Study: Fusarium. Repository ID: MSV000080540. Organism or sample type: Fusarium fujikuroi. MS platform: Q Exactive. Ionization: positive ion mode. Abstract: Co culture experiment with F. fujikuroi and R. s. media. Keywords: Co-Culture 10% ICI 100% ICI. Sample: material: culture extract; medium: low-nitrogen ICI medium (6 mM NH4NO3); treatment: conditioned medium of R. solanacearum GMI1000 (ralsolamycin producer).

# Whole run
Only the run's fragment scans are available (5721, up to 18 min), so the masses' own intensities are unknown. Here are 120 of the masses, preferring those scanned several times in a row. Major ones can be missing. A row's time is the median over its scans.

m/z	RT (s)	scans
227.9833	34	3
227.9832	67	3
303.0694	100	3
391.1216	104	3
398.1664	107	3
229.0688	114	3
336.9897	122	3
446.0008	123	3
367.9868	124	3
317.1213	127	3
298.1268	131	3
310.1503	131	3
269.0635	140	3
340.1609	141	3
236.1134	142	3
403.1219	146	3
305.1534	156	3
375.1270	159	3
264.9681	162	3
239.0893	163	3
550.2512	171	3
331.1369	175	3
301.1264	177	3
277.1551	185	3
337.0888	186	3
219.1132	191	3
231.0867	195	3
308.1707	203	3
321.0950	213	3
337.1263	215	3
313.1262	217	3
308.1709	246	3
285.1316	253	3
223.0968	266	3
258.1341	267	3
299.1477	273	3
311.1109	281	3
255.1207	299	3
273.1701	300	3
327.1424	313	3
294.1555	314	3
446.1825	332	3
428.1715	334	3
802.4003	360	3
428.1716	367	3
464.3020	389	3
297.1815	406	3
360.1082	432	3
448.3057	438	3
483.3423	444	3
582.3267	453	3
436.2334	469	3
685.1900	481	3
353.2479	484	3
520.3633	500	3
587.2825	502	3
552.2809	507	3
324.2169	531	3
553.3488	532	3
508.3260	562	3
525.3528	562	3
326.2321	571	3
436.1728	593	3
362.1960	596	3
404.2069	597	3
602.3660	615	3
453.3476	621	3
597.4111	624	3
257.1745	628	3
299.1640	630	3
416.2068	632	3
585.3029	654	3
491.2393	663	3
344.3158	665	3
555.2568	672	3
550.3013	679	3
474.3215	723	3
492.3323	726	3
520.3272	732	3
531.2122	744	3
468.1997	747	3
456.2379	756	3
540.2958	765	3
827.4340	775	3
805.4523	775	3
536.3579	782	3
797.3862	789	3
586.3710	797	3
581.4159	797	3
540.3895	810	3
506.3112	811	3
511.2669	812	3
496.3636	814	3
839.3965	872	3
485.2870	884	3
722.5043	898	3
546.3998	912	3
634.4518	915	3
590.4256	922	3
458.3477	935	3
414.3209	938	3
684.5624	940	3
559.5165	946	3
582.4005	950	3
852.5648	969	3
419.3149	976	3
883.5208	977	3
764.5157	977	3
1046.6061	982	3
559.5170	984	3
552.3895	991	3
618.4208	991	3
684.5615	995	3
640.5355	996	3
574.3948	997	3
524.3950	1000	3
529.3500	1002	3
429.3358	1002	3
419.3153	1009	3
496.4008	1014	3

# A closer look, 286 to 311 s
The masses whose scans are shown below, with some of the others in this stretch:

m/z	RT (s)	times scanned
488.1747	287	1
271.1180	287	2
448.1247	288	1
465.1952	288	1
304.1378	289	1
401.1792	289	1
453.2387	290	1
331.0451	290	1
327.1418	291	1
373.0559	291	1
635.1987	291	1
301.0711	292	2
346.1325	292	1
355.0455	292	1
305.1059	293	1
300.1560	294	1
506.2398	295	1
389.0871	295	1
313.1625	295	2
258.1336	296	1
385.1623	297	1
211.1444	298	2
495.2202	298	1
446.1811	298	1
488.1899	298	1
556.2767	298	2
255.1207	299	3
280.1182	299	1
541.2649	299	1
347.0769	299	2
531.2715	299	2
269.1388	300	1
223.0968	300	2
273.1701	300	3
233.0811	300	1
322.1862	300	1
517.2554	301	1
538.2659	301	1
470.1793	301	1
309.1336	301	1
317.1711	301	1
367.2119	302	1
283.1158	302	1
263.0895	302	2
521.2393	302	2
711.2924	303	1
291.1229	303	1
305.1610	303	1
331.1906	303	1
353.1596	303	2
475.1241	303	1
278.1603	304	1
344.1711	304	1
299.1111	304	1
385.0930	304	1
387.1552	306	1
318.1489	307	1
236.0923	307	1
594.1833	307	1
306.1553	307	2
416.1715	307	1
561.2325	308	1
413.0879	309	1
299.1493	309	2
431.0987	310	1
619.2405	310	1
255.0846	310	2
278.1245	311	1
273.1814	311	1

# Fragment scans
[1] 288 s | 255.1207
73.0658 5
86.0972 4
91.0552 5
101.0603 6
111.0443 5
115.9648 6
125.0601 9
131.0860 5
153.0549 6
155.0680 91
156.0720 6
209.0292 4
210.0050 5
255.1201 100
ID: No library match. No confident formula. Small ions: 131.0860 C10H11+, 101.0603 C5H9O2+, 91.0552 C7H7+, 73.0658 C4H9O+.

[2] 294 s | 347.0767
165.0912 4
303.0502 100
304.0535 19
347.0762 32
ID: The ion is best explained as C17H15O8+.
Peak formulas, by exact mass: m/z 347.0762 C17H15O8+ precursor; m/z 303.0502 C15H11O7+ (C2H4O lost)

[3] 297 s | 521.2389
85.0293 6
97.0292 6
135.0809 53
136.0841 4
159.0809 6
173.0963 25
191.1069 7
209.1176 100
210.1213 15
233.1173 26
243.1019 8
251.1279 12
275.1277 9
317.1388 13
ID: Ion C27H37O10+, likely [M+H]+ of C27H36O10; structure open. Class: Benzene and substituted derivatives.
Peak formulas, by exact mass: m/z 317.1388 C18H21O5+; m/z 275.1277 C16H19O4+; m/z 251.1279 C14H19O4+; m/z 243.1019 C15H15O3+; m/z 233.1173 C14H17O3+; m/z 209.1176 C12H17O3+; m/z 191.1069 C12H15O2+; m/z 173.0963 C12H13O+; m/z 159.0809 C11H11O+; m/z 135.0809 C9H11O+; m/z 97.0292 C5H5O2+; m/z 85.0293 C4H5O2+

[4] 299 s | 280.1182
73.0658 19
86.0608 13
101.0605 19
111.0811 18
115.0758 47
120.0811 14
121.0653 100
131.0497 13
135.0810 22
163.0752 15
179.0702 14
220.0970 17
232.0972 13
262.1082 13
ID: Tentative composition C14H18NO5+. Another ion of the same compound would help confirm this.
Peak formulas, by exact mass: m/z 262.1082 C14H16NO4+ (H2O lost); m/z 232.0972 C13H14NO3+ (CH4O2 lost); m/z 220.0970 C12H14NO3+ (C2H4O2 lost); m/z 179.0702 C10H11O3+; m/z 163.0752 C10H11O2+; m/z 135.0810 C9H11O+; m/z 131.0497 C9H7O+; m/z 121.0653 C8H9O+; m/z 120.0811 C8H10N+; m/z 115.0758 C6H11O2+; m/z 111.0811 C7H11O+; m/z 101.0605 C5H9O2+; m/z 86.0608 C4H8NO+; m/z 73.0658 C4H9O+

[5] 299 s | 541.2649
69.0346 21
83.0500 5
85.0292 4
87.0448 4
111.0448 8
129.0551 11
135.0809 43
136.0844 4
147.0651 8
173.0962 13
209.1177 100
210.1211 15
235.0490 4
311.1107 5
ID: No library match. No confident formula. Small ions: 135.0809 C9H11O+, 129.0551 C6H9O3+, 111.0448 C6H7O2+.

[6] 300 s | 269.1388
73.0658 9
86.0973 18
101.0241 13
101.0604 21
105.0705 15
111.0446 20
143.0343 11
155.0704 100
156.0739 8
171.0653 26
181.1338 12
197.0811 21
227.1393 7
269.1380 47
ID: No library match. No confident formula. Small ions: 111.0446 C6H7O2+, 105.0705 C8H9+, 101.0604 C5H9O2+, 101.0241 C4H5O3+, 86.0973 C5H12N+.

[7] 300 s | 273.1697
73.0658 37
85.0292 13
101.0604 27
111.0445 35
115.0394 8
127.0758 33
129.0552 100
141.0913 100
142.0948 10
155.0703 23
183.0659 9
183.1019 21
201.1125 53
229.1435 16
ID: Level 4: C14H24O5 | [M+H]+.
Peak formulas, by exact mass: m/z 229.1435 C12H21O4+ (C2H4O lost); m/z 201.1125 C10H17O4+ (C4H8O lost); m/z 183.1019 C10H15O3+ (C4H10O2 lost); m/z 155.0703 C8H11O3+; m/z 141.0913 C8H13O2+; m/z 129.0552 C6H9O3+; m/z 127.0758 C7H11O2+; m/z 115.0394 C5H7O3+; m/z 111.0445 C6H7O2+; m/z 101.0604 C5H9O2+; m/z 85.0292 C4H5O2+; m/z 73.0658 C4H9O+

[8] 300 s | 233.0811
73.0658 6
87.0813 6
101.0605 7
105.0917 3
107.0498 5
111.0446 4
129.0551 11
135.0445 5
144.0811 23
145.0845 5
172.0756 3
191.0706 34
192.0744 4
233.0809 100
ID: Tentative composition C13H13O4+.
Peak formulas, by exact mass: m/z 233.0809 C13H13O4+ precursor; m/z 191.0706 C11H11O3+ (C2H2O lost); m/z 135.0445 C8H7O2+ (C5H6O2 lost); m/z 129.0551 C6H9O3+; m/z 111.0446 C6H7O2+; m/z 107.0498 C7H7O+; m/z 101.0605 C5H9O2+

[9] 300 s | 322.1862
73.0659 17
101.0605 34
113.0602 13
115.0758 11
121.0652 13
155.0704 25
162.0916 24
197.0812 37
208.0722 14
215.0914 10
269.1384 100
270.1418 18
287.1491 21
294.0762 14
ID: Ion formula C14H28NO7+; adduct and structure open. A better scan would help confirm this.
Peak formulas, by exact mass: m/z 287.1491 C14H23O6+ (H2O + NH3 lost); m/z 269.1384 C14H21O5+ (2 H2O + NH3 lost); m/z 162.0916 C10H12NO+; m/z 155.0704 C8H11O3+; m/z 121.0652 C8H9O+; m/z 115.0758 C6H11O2+; m/z 113.0602 C6H9O2+; m/z 101.0605 C5H9O2+; m/z 73.0659 C4H9O+

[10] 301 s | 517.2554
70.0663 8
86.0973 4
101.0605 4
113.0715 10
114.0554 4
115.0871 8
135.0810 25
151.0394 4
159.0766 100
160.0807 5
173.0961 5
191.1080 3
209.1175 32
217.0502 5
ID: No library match. Candidate ion formulas, none certain: C27H37N2O8+, score 0.08. Small ions: 159.0766 C6H11N2O3+, 135.0810 C9H11O+, 115.0871 C5H11N2O+, 113.0715 C5H9N2O+.

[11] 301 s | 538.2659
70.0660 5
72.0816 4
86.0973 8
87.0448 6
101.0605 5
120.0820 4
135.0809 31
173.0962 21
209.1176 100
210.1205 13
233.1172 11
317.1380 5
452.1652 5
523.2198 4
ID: Comes out with scan 3, and the two masses fit one molecule, C27H36O10, as [M+H]+ there and [M+NH4]+ here. Going by this scan only: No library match. Candidate ion formulas, none certain: C27H40NO10+, score 0.24. Small ions: 135.0809 C9H11O+, 87.0448 C4H7O2+, 86.0973 C5H12N+.

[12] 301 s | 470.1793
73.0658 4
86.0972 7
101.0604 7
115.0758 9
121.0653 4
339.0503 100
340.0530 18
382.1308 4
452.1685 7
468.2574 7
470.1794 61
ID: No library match. No confident formula. Small ions: 115.0758 C6H11O2+, 101.0604 C5H9O2+, 86.0972 C5H12N+.

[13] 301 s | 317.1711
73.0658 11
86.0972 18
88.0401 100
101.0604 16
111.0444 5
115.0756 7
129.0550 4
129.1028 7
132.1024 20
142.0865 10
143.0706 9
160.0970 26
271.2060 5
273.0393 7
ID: Tentative composition C14H25N2O6+. This spectrum alone may not be enough to confirm it.
Peak formulas, by exact mass: m/z 160.0970 C7H14NO3+; m/z 143.0706 C7H11O3+; m/z 142.0865 C7H12NO2+; m/z 132.1024 C6H14NO2+; m/z 129.1028 C6H13N2O+; m/z 129.0550 C6H9O3+; m/z 115.0756 C6H11O2+; m/z 111.0444 C6H7O2+; m/z 101.0604 C5H9O2+; m/z 88.0401 C3H6NO2+; m/z 86.0972 C5H12N+; m/z 73.0658 C4H9O+

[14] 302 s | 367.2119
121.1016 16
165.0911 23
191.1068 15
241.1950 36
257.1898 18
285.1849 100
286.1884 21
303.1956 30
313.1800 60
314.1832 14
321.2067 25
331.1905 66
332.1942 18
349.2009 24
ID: Ion C20H31O6+, likely [M+H]+ of C20H30O6; structure open.
Peak formulas, by exact mass: m/z 349.2009 C20H29O5+ (H2O lost); m/z 331.1905 C20H27O4+ (2 H2O lost); m/z 321.2067 C19H29O4+ (CH2O2 lost); m/z 313.1800 C20H25O3+ (3 H2O lost); m/z 303.1956 C19H27O3+ (CH2O2 + H2O lost); m/z 285.1849 C19H25O2+; m/z 257.1898 C18H25O+; m/z 241.1950 C18H25+; m/z 191.1068 C12H15O2+; m/z 165.0911 C10H13O2+; m/z 121.1016 C9H13+

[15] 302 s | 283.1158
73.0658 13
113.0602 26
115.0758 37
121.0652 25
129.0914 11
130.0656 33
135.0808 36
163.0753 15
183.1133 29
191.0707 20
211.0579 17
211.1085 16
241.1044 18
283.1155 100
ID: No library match. No confident formula. Small ions: 130.0656 C9H8N+, 129.0914 C7H13O2+, 121.0652 C8H9O+, 115.0758 C6H11O2+, 113.0602 C6H9O2+, 73.0658 C4H9O+.

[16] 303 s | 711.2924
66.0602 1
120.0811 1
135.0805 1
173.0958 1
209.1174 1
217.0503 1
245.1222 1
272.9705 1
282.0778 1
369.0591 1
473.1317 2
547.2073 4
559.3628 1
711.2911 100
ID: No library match. No confident formula. Small ions: 120.0811 C8H10N+.

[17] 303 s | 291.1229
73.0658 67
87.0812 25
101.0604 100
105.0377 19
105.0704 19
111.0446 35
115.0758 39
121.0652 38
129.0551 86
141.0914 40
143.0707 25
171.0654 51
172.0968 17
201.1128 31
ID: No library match. Candidate ion formulas, none certain: C16H19O5+, score 0.82. Top candidate: [M+H]+ of C16H18O5. Assuming C16H19O5+: fragment formulas: 171.0654 C8H11O4+, 143.0707 C7H11O3+, 141.0914 C8H13O2+, 129.0551 C6H9O3+, 121.0652 C8H9O+, 115.0758 C6H11O2+, 111.0446 C6H7O2+, 105.0704 C8H9+, 101.0604 C5H9O2+, 87.0812 C5H11O+, 73.0658 C4H9O+.

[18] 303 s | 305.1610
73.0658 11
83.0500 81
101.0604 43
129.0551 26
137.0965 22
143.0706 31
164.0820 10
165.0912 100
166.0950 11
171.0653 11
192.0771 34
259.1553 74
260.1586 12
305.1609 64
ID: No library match. Candidate ion formulas, none certain: C15H21N4O3+, score 0.82. Top candidate: [M+H]+ of C15H20N4O3. Assuming C15H21N4O3+: fragments: 259.1553 C14H19N4O+, 192.0771 C9H10N3O2+, 165.0912 C10H13O2+, 164.0820 C8H10N3O+, 143.0706 C7H11O3+, 137.0965 C9H13O+, 129.0551 C6H9O3+, 101.0604 C5H9O2+, 83.0500 C5H7O+, 73.0658 C4H9O+. Losses from the precursor: CH2O2 to 259.1553.

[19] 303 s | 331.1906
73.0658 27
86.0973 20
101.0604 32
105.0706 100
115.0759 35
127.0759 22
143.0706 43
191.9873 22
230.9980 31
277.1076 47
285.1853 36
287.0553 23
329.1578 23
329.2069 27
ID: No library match. No confident formula. Losses from the precursor: CH2O2 to 285.1853. Small ions: 143.0706 C7H11O3+, 127.0759 C7H11O2+, 115.0759 C6H11O2+, 105.0706 C8H9+, 101.0604 C5H9O2+, 86.0973 C5H12N+, 73.0658 C4H9O+.

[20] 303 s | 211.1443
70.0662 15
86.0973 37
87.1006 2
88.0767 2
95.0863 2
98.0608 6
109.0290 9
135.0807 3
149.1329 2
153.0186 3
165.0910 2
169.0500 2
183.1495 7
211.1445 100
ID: Ion C11H19N2O2+, likely [M+H]+ of C11H18N2O2; structure open. Class: Carboxylic acids and derivatives.
Peak formulas, by exact mass: m/z 211.1445 C11H19N2O2+ precursor; m/z 183.1495 C10H19N2O+ (CO lost); m/z 165.0910 C10H13O2+ (CH6N2 lost); m/z 135.0807 C9H11O+ (C2H8N2O lost); m/z 109.0290 C6H5O2+; m/z 98.0608 C5H8NO+; m/z 95.0863 C7H11+; m/z 88.0767 C4H10NO+; m/z 86.0973 C5H12N+; m/z 70.0662 C4H8N+
Chance of each structure for C11H18N2O2 [M+H]+: Cyclo(proline-leucine), CC(C)CC1NC(=O)C2CCCN2C1=O, p=17%; other, p=83%

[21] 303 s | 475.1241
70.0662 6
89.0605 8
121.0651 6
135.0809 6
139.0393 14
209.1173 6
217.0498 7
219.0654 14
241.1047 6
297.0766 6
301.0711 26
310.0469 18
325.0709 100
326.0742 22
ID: Tentative composition C23H23O11+.
Peak formulas, by exact mass: m/z 325.0709 C18H13O6+; m/z 310.0469 C17H10O6+•; m/z 301.0711 C16H13O6+; m/z 297.0766 C17H13O5+; m/z 219.0654 C12H11O4+; m/z 217.0498 C12H9O4+; m/z 209.1173 C12H17O3+; m/z 139.0393 C7H7O3+; m/z 135.0809 C9H11O+; m/z 121.0651 C8H9O+; m/z 89.0605 C4H9O2+

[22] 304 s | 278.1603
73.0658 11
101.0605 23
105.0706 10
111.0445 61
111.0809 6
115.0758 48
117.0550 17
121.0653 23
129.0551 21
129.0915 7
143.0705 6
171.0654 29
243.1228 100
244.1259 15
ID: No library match. Candidate ion formulas, none certain: C12H24NO6+, score 0.49. Small ions: 129.0915 C7H13O2+, 129.0551 C6H9O3+, 117.0550 C5H9O3+, 115.0758 C6H11O2+, 111.0809 C7H11O+, 101.0605 C5H9O2+, 73.0658 C4H9O+.

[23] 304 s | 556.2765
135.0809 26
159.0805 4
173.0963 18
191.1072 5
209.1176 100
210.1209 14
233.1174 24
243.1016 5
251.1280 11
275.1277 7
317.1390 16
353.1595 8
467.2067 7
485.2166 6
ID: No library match. Candidate ion formulas, none certain: C27H42NO11+, score 0.31. Small ions: 135.0809 C9H11O+.

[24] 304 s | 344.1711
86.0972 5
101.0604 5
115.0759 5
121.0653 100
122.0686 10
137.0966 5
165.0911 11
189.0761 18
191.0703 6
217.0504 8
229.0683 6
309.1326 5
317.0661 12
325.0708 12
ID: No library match. Candidate ion formulas, none certain: C16H26NO7+, score 0.41. Small ions: 121.0653 C8H9O+, 115.0759 C6H11O2+, 101.0604 C5H9O2+.

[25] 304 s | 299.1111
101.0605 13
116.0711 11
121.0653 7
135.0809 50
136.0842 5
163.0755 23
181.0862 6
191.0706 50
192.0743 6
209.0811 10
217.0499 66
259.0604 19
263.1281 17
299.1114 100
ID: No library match. No confident formula. Small ions: 135.0809 C9H11O+, 121.0653 C8H9O+, 116.0711 C5H10NO2+, 101.0605 C5H9O2+.

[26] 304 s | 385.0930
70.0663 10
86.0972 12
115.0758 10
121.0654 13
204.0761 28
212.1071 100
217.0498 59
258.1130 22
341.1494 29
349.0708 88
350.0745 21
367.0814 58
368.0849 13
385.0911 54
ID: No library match. No confident formula. Small ions: 121.0654 C8H9O+, 115.0758 C6H11O2+, 86.0972 C5H12N+.

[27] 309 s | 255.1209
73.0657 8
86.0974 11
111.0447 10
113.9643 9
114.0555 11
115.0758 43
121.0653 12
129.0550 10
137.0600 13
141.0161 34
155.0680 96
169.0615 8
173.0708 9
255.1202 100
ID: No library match. No confident formula. Small ions: 129.0550 C6H9O3+, 115.0758 C6H11O2+, 86.0974 C5H12N+, 73.0657 C4H9O+.

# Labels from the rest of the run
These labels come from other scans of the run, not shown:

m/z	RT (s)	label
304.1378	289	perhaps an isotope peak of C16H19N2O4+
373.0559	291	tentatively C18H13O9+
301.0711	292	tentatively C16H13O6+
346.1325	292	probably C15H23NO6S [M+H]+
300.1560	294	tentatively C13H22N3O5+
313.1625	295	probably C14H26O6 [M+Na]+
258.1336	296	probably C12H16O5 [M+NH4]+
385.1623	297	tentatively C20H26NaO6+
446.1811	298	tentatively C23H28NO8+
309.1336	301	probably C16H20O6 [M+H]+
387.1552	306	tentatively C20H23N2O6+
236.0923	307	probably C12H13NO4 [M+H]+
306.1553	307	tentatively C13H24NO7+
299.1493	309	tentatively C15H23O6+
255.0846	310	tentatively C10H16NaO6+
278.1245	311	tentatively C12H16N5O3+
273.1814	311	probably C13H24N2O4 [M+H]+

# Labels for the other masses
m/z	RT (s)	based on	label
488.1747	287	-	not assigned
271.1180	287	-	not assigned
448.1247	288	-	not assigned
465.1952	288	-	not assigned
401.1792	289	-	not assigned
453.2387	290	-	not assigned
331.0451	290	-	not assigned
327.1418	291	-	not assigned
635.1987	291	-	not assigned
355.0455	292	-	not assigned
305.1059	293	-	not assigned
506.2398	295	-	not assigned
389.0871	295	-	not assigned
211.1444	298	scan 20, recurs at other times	probably C11H18N2O2 [M+H]+ (perhaps background, or a peak's tail)
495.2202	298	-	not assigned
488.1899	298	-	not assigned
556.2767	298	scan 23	not assigned
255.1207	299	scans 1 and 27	not assigned
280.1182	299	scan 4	tentatively C14H18NO5+
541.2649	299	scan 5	not assigned
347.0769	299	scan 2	C17H15O8+
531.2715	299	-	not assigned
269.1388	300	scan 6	not assigned
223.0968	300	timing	probably [M+H-H2O]+ of the molecule that gives 258.1336 (C12H16O5)
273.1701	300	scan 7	probably C14H24O5 [M+H]+
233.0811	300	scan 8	tentatively C13H13O4+
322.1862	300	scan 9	probably C14H28NO7+
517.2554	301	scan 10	not assigned
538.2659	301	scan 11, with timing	probably [M+NH4]+ of the molecule that gives 521.2393 (C27H36O10)
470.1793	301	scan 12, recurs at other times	not assigned (perhaps background, or a peak's tail)
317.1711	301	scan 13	tentatively C14H25N2O6+
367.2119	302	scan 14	probably C20H30O6 [M+H]+
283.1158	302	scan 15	not assigned
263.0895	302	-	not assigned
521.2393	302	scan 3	probably C27H36O10 [M+H]+
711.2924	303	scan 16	not assigned
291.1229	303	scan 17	not assigned
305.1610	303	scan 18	not assigned
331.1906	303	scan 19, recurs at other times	not assigned (perhaps background, or a peak's tail)
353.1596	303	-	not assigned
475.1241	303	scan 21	tentatively C23H23O11+
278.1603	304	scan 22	not assigned
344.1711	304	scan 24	not assigned
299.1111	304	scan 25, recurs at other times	not assigned (perhaps background, or a peak's tail)
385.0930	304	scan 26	not assigned
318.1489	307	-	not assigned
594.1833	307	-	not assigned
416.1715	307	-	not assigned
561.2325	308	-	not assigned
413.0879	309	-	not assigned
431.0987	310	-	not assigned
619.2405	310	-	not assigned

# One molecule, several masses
- At 296 s, 2 masses probably come from one molecule, C12H16O5: 258.1336 [M+NH4]+ and 223.0968 [M+H-H2O]+.
- At 302 s, 2 masses probably come from one molecule, C27H36O10: 521.2393 [M+H]+ and 538.2659 [M+NH4]+.